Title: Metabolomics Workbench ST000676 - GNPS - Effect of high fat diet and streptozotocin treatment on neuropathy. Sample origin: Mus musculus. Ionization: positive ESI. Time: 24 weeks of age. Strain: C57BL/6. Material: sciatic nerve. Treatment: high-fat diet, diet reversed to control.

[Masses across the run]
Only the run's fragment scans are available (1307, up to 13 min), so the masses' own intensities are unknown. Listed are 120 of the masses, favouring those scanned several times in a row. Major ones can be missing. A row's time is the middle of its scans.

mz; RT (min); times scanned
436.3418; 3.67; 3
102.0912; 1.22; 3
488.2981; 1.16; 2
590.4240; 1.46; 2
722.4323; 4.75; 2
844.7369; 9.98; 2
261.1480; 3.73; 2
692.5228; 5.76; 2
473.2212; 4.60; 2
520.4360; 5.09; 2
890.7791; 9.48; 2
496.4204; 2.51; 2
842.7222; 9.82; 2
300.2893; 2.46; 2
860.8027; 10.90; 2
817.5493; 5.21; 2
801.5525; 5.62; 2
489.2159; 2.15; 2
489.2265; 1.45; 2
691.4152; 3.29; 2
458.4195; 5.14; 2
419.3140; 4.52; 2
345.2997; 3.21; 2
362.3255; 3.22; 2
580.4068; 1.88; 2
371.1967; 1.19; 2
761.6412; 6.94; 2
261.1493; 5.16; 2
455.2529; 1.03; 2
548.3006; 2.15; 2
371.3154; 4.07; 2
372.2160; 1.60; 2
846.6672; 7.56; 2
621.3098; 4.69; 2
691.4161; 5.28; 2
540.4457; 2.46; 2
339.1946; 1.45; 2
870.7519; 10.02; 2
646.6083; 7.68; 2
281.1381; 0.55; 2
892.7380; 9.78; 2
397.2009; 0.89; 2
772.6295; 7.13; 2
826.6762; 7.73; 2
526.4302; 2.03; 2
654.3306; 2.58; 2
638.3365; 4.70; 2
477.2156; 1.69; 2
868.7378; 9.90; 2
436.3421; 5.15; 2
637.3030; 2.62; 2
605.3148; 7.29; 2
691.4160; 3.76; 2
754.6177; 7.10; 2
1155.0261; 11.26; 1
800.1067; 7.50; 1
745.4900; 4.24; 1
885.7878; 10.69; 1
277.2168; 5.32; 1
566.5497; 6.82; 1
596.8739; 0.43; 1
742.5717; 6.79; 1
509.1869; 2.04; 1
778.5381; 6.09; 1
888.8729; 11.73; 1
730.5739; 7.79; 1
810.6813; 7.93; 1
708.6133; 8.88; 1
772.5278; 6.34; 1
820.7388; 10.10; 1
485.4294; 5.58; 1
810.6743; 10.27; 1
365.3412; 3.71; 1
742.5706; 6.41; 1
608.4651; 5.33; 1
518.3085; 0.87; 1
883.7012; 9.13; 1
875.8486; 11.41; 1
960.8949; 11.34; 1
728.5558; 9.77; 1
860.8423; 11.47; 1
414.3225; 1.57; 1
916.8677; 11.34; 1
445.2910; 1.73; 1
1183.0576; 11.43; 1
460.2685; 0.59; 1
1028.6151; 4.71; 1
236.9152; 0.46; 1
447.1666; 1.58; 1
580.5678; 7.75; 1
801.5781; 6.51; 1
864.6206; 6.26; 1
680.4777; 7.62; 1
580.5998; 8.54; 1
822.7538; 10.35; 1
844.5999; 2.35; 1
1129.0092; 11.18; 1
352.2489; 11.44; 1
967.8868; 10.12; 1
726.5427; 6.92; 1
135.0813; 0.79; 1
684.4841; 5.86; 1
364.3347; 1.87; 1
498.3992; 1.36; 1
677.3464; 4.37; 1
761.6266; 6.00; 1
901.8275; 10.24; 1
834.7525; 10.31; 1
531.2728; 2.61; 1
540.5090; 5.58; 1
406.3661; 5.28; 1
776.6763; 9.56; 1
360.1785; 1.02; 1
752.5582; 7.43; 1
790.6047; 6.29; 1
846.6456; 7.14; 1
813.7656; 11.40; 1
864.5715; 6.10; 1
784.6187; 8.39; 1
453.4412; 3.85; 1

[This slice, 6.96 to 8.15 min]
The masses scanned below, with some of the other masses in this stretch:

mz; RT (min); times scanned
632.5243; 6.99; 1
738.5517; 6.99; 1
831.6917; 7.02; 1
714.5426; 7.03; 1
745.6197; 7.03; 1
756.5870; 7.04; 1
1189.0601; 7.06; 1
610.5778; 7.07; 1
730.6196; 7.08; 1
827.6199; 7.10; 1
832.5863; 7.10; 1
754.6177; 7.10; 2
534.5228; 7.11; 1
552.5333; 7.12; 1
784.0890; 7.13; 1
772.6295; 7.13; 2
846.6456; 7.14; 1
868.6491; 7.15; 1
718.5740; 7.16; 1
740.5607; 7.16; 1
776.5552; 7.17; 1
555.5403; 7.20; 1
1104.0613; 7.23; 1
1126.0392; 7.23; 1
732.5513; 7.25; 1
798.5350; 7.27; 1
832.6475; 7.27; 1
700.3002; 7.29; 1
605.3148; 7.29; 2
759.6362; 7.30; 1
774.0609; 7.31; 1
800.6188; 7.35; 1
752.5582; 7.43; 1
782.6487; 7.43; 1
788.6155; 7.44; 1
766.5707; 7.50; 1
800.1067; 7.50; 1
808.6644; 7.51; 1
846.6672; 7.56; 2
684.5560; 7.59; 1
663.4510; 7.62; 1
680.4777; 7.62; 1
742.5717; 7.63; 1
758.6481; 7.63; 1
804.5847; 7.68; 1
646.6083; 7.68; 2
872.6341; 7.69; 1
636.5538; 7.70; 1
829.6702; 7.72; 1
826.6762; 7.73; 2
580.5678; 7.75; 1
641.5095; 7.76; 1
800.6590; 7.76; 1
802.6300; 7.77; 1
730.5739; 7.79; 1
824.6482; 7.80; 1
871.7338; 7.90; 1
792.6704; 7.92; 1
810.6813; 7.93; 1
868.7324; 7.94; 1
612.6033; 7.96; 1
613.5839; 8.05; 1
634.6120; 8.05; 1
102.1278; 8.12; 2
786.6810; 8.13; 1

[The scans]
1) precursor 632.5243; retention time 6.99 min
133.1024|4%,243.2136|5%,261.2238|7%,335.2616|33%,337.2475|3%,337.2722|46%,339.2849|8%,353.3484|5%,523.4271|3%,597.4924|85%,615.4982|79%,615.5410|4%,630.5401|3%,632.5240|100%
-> Ion formula C39H70NO5+; adduct and structure open. A better scan would help confirm this.
Peaks:
m/z 335.2616 C24H33N+•
m/z 337.2722 C21H37O3+
m/z 615.4982 C39H67O5+ loss of NH3
m/z 632.5240 precursor

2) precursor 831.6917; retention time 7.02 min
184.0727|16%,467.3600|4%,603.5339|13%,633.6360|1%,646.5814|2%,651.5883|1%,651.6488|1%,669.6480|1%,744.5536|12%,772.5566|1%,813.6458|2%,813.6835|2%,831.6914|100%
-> Ion formula probably C47H96N2O7P+.
Peaks:
m/z 184.0727 C5H15NO4P+
m/z 467.3600 C23H52N2O5P+
m/z 633.6360 C46H81+
m/z 813.6835 C47H94N2O6P+ loss of H2O
m/z 831.6914 precursor

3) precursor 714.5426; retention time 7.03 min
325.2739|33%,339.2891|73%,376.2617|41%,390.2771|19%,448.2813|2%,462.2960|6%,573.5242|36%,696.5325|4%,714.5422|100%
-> Ion formula probably C40H77NO7P+.
Peaks:
m/z 325.2739 C20H37O3+
m/z 339.2891 C21H39O3+
m/z 462.2960 C23H45NO6P+
m/z 573.5242 C38H69O3+
m/z 696.5325 C40H75NO6P+ loss of H2O
m/z 714.5422 precursor

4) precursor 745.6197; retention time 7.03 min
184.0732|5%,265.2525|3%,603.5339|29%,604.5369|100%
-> Ion formula probably C42H86N2O6P+.

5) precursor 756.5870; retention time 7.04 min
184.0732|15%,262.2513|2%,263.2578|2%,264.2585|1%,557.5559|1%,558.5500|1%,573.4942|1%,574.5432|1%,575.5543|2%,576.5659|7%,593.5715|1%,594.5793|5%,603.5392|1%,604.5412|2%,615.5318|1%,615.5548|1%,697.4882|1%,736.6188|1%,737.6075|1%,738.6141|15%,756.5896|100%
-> Ion formula probably C43H83NO7P+.
Peaks:
m/z 184.0732 C5H15NO4P+
m/z 262.2513 C18H32N+
m/z 594.5793 C38H76NO3+
m/z 615.5318 C40H71O4+
m/z 756.5896 precursor

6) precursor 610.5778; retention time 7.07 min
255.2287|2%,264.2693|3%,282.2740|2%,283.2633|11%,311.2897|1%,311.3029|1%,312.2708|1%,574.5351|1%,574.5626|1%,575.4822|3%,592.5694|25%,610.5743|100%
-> Probably Cer 38:1;O3, C38H75NO4, as [M+H]+.
Peaks:
m/z 264.2693 C18H34N+
m/z 283.2633 C18H35O2+
m/z 592.5694 C38H74NO3+ loss of H2O
m/z 610.5743 precursor

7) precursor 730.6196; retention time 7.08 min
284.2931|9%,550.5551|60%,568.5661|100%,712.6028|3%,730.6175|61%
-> Probably HexCer 36:0;O2, C42H83NO8, as [M+H]+.
Peaks:
m/z 284.2931 C18H38NO+
m/z 550.5551 C36H72NO2+
m/z 568.5661 C36H74NO3+
m/z 730.6175 precursor

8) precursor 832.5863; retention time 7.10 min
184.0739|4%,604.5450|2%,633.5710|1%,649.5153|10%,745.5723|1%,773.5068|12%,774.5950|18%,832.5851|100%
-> Ion formula probably C46H84NNaO8P+. A better scan would help confirm this.
Peaks:
m/z 773.5068 C43H75NaO8P+ loss of C3H9N
m/z 832.5851 precursor

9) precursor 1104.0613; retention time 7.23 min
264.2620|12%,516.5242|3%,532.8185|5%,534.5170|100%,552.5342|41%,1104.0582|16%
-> Ion formula probably C70H139N2O6+. Some main peaks are unassigned, so the spectrum may be mixed.

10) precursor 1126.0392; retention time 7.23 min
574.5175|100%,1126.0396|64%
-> Ion formula probably C70H138N2NaO6+. This ion alone may not settle the call.

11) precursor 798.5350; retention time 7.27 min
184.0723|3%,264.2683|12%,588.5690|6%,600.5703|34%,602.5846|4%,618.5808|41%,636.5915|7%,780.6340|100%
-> Ion formula probably C45H78NNaO7P+. This ion alone may not settle the call.

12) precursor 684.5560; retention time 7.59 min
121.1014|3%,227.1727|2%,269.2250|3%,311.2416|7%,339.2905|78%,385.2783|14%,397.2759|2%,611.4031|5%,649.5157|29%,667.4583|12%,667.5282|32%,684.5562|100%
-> Ion formula probably C43H74NO5+.
Peaks:
m/z 269.2250 C20H29+
m/z 339.2905 C21H39O3+
m/z 649.5157 C43H69O4+ loss of H2O + NH3
m/z 667.5282 C43H71O5+ loss of NH3
m/z 684.5562 precursor

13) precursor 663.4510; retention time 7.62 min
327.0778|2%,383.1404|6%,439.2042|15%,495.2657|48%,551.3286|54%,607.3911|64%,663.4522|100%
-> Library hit: Tris(2,4-di-tert-butylphenyl)phosphate; C42H63O4P; [M+H]+; c1cc(C(C)(C)C)cc(C(C)(C)C)c1OP(=O)(Oc1ccc(C(C)(C)C)cc1C(C)(C)C)Oc1ccc(C(C)(C)C)cc1C(C)(C)C.
Peaks:
m/z 383.1404 C22H24O4P+
m/z 439.2042 C26H32O4P+
m/z 495.2657 C30H40O4P+
m/z 551.3286 C34H48O4P+
m/z 607.3911 C38H56O4P+ loss of C4H8
m/z 663.4522 precursor

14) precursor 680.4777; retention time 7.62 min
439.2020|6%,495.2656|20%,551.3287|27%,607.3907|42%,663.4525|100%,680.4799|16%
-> Elutes with scan 13, and the two masses fit one molecule, C42H63O4P, as [M+H]+ there and [M+NH4]+ here. [M+NH4]+ of C42H63O4P; best candidate, uncertain: Tris(2,4-di-tert-butylphenyl)phosphate, CC(C)(C)c1ccc(OP(=O)(Oc2ccc(C(C)(C)C)cc2C(C)(C)C)Oc2ccc(C(C)(C)C)cc2C(C)(C)C)c(C(C)(C)C)c1.
Candidates for C42H63O4P [M+NH4]+, with the chance of each:
0.61 Tris(2,4-di-tert-butylphenyl)phosphate, CC(C)(C)c1ccc(OP(=O)(Oc2ccc(C(C)(C)C)cc2C(C)(C)C)Oc2ccc(C(C)(C)C)cc2C(C)(C)C)c(C(C)(C)C)c1
0.04 tris(3,5-ditert-butylphenyl) phosphate, CC(C)(C)c1cc(OP(=O)(Oc2cc(C(C)(C)C)cc(C(C)(C)C)c2)Oc2cc(C(C)(C)C)cc(C(C)(C)C)c2)cc(C(C)(C)C)c1
0.35 something else
Peaks:
m/z 439.2020 C26H32O4P+
m/z 495.2656 C30H40O4P+
m/z 551.3287 C34H48O4P+
m/z 607.3907 C38H56O4P+ loss of C4H11N
m/z 663.4525 C42H64O4P+ loss of NH3
m/z 680.4799 precursor

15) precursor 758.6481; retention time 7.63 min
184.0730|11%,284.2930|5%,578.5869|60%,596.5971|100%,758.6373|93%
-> Probably HexCer 38:0;O2, C44H87NO8, as [M+H]+.
Peaks:
m/z 284.2930 C18H38NO+
m/z 578.5869 C38H76NO2+
m/z 596.5971 C38H78NO3+

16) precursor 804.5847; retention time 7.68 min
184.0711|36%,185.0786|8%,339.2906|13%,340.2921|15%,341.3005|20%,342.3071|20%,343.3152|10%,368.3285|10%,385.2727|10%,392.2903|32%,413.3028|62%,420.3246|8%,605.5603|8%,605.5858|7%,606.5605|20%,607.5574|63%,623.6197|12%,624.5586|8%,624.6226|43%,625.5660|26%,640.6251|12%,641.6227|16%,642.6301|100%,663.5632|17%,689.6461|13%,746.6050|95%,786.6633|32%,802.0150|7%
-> Ion formula probably C47H83NO7P+. Likely class: Glycerophospholipids.
Peaks:
m/z 339.2906 C21H39O3+
m/z 392.2903 C20H43NO4P+
m/z 605.5858 C40H77O3+
m/z 624.6226 C44H80O+•
m/z 641.6227 C44H81O2+
m/z 642.6301 C44H82O2+•

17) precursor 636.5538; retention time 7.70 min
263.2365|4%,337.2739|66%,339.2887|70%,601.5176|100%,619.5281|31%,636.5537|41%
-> Fragments are those of a diacylglycerol. Mass fits DG 18:1_18:2, C39H70O5, as [M+NH4]+.
Peaks:
m/z 263.2365 C18H31O+
m/z 337.2739 C21H37O3+
m/z 339.2887 C21H39O3+
m/z 601.5176 C39H69O4+ loss of H2O + NH3
m/z 619.5281 C39H71O5+ loss of NH3
m/z 636.5537 precursor

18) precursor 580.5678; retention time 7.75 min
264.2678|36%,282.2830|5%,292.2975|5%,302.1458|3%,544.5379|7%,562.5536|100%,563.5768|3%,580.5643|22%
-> Ion C37H74NO3+, likely [M+H]+ of C37H73NO3; structure open. A better scan would help confirm this.
Peaks:
m/z 264.2678 C18H34N+
m/z 562.5536 C37H72NO2+ loss of H2O
m/z 580.5643 precursor

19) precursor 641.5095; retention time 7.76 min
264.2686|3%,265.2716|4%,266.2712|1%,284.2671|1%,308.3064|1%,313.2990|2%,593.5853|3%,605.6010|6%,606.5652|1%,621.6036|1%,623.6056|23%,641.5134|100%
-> Elutes with scan 17, and together they fit one molecule, C39H70O5, as [M+NH4]+ there and [M+Na]+ here. Going by this scan only: Reads as inorganic or metal-containing ion.

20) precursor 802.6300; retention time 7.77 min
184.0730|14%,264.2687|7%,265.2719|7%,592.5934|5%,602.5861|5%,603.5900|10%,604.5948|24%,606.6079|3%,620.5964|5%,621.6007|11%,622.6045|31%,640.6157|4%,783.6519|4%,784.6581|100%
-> Ion formula probably C45H89NO8P+. A better scan would help confirm this.

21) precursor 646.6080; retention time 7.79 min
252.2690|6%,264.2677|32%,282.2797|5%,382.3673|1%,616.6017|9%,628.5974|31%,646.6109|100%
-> A weak lead: Cer 42:3;O2, C42H79NO3, [M+H]+.
Peaks:
m/z 252.2690 C17H34N+
m/z 264.2677 C18H34N+
m/z 282.2797 C18H36NO+
m/z 616.6017 C41H78NO2+ loss of CH2O
m/z 646.6109 precursor

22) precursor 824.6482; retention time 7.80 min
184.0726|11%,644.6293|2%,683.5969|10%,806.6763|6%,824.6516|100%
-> Probably PC O-40:4, C48H90NO7P, as [M+H]+.
Peaks:
m/z 184.0726 C5H15NO4P+
m/z 644.6293 C43H82NO2+
m/z 683.5969 C45H79O4+
m/z 824.6516 precursor

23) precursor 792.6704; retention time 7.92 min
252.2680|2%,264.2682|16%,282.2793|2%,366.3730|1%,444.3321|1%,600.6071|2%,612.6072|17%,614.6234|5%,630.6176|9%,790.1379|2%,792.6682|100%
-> A weak lead: HexCer 42:2;O2, C48H91NO8, [M+H-H2O]+.
Peaks:
m/z 252.2680 C17H34N+
m/z 264.2682 C18H34N+
m/z 282.2793 C18H36NO+
m/z 444.3321 C24H46NO6+
m/z 600.6071 C41H78NO+
m/z 612.6072 C42H78NO+
m/z 614.6234 C42H80NO+
m/z 630.6176 C42H80NO2+
m/z 792.6682 precursor

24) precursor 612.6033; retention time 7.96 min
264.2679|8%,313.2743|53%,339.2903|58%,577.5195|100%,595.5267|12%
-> Ion formula probably C42H78NO+. This ion alone may not settle the call. Some main peaks are unassigned, so the spectrum may be mixed.

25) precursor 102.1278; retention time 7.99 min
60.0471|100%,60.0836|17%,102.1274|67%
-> Ion formula probably C6H16N+.

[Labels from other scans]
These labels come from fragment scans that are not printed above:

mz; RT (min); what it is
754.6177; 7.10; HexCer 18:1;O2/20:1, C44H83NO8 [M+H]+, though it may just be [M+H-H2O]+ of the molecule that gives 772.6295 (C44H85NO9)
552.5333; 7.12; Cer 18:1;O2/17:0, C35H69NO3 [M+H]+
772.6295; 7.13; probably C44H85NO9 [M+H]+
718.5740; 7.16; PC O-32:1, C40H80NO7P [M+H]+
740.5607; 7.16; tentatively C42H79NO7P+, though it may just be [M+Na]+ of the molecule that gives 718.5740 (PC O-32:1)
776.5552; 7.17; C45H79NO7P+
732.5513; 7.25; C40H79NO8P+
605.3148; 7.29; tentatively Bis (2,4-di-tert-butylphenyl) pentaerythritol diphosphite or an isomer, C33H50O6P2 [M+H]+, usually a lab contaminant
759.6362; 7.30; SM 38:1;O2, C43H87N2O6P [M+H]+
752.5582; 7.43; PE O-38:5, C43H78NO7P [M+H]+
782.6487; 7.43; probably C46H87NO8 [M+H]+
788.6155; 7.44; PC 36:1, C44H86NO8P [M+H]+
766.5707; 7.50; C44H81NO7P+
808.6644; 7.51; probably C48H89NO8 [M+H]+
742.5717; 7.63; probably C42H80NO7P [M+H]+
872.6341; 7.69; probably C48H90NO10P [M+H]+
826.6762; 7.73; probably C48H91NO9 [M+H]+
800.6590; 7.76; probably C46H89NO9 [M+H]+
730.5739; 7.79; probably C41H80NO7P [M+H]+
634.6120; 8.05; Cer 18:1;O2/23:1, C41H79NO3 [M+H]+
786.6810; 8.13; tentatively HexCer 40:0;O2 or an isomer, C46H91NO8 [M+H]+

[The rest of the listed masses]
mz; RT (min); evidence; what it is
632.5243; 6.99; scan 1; probably C39H70NO5+
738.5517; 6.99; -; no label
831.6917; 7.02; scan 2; tentatively C47H96N2O7P+
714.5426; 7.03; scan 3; tentatively C40H77NO7P+
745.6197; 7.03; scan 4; tentatively C42H86N2O6P+
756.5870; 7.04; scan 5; tentatively C43H83NO7P+
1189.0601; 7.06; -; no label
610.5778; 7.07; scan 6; likely Cer 38:1;O3, C38H75NO4 [M+H]+
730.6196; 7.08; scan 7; likely HexCer 36:0;O2, C42H83NO8 [M+H]+
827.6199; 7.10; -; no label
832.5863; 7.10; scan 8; tentatively C46H84NNaO8P+
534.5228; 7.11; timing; probably [M+H-H2O]+ of the molecule that gives 552.5333 (Cer 18:1;O2/17:0)
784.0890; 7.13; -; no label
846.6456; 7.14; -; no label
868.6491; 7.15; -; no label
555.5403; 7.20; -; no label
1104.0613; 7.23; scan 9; tentatively C70H139N2O6+ (the spectrum may be mixed)
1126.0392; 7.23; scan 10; tentatively C70H138N2NaO6+
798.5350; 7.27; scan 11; tentatively C45H78NNaO7P+
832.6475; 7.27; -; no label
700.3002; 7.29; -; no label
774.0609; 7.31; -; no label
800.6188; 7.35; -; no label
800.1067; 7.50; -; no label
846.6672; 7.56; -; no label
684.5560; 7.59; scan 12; tentatively C43H74NO5+
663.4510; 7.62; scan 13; putatively Tris(2,4-di-tert-butylphenyl)phosphate, C42H63O4P [M+H]+, usually a lab contaminant
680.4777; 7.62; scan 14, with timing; probably [M+NH4]+ of the molecule that gives 663.4510 (putatively Tris(2,4-di-tert-butylphenyl)phosphate), usually a lab contaminant
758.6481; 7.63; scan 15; likely HexCer 38:0;O2, C44H87NO8 [M+H]+
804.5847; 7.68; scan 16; tentatively C47H83NO7P+
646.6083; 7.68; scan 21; tentatively Cer 42:3;O2, C42H79NO3 [M+H]+
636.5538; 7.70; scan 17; DG 18:1_18:2, C39H70O5 [M+NH4]+
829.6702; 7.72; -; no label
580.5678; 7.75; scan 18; probably C37H73NO3 [M+H]+
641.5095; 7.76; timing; probably [M+Na]+ of the molecule that gives 636.5538 (DG 18:1_18:2)
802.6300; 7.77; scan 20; tentatively C45H89NO8P+
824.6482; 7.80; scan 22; likely PC O-40:4, C48H90NO7P [M+H]+
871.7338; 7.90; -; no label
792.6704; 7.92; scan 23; tentatively HexCer 42:2;O2, C48H91NO8 [M+H-H2O]+
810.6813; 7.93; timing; probably [M+H]+ of the molecule that gives 792.6704 (tentatively HexCer 42:2;O2)
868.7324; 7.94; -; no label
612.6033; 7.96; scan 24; tentatively C42H78NO+ (the spectrum may be mixed)
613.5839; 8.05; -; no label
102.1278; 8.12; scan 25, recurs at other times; tentatively C6H16N+ (perhaps background, or a peak's tail)

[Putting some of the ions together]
- At 7.12 min, 2 masses probably come from one molecule, Cer 18:1;O2/17:0 (C35H69NO3): 552.5333 [M+H]+ and 534.5228 [M+H-H2O]+.
- At 7.62 min, 2 masses probably come from one molecule, putatively Tris(2,4-di-tert-butylphenyl)phosphate (C42H63O4P), usually a lab contaminant: 663.4510 [M+H]+ and 680.4777 [M+NH4]+.
- At 7.70 min, 2 masses probably come from one molecule, DG 18:1_18:2 (C39H70O5): 636.5538 [M+NH4]+ and 641.5095 [M+Na]+.
- At 7.92 min, 2 masses probably come from one molecule, tentatively HexCer 42:2;O2 (C48H91NO8): 792.6704 [M+H-H2O]+ and 810.6813 [M+H]+.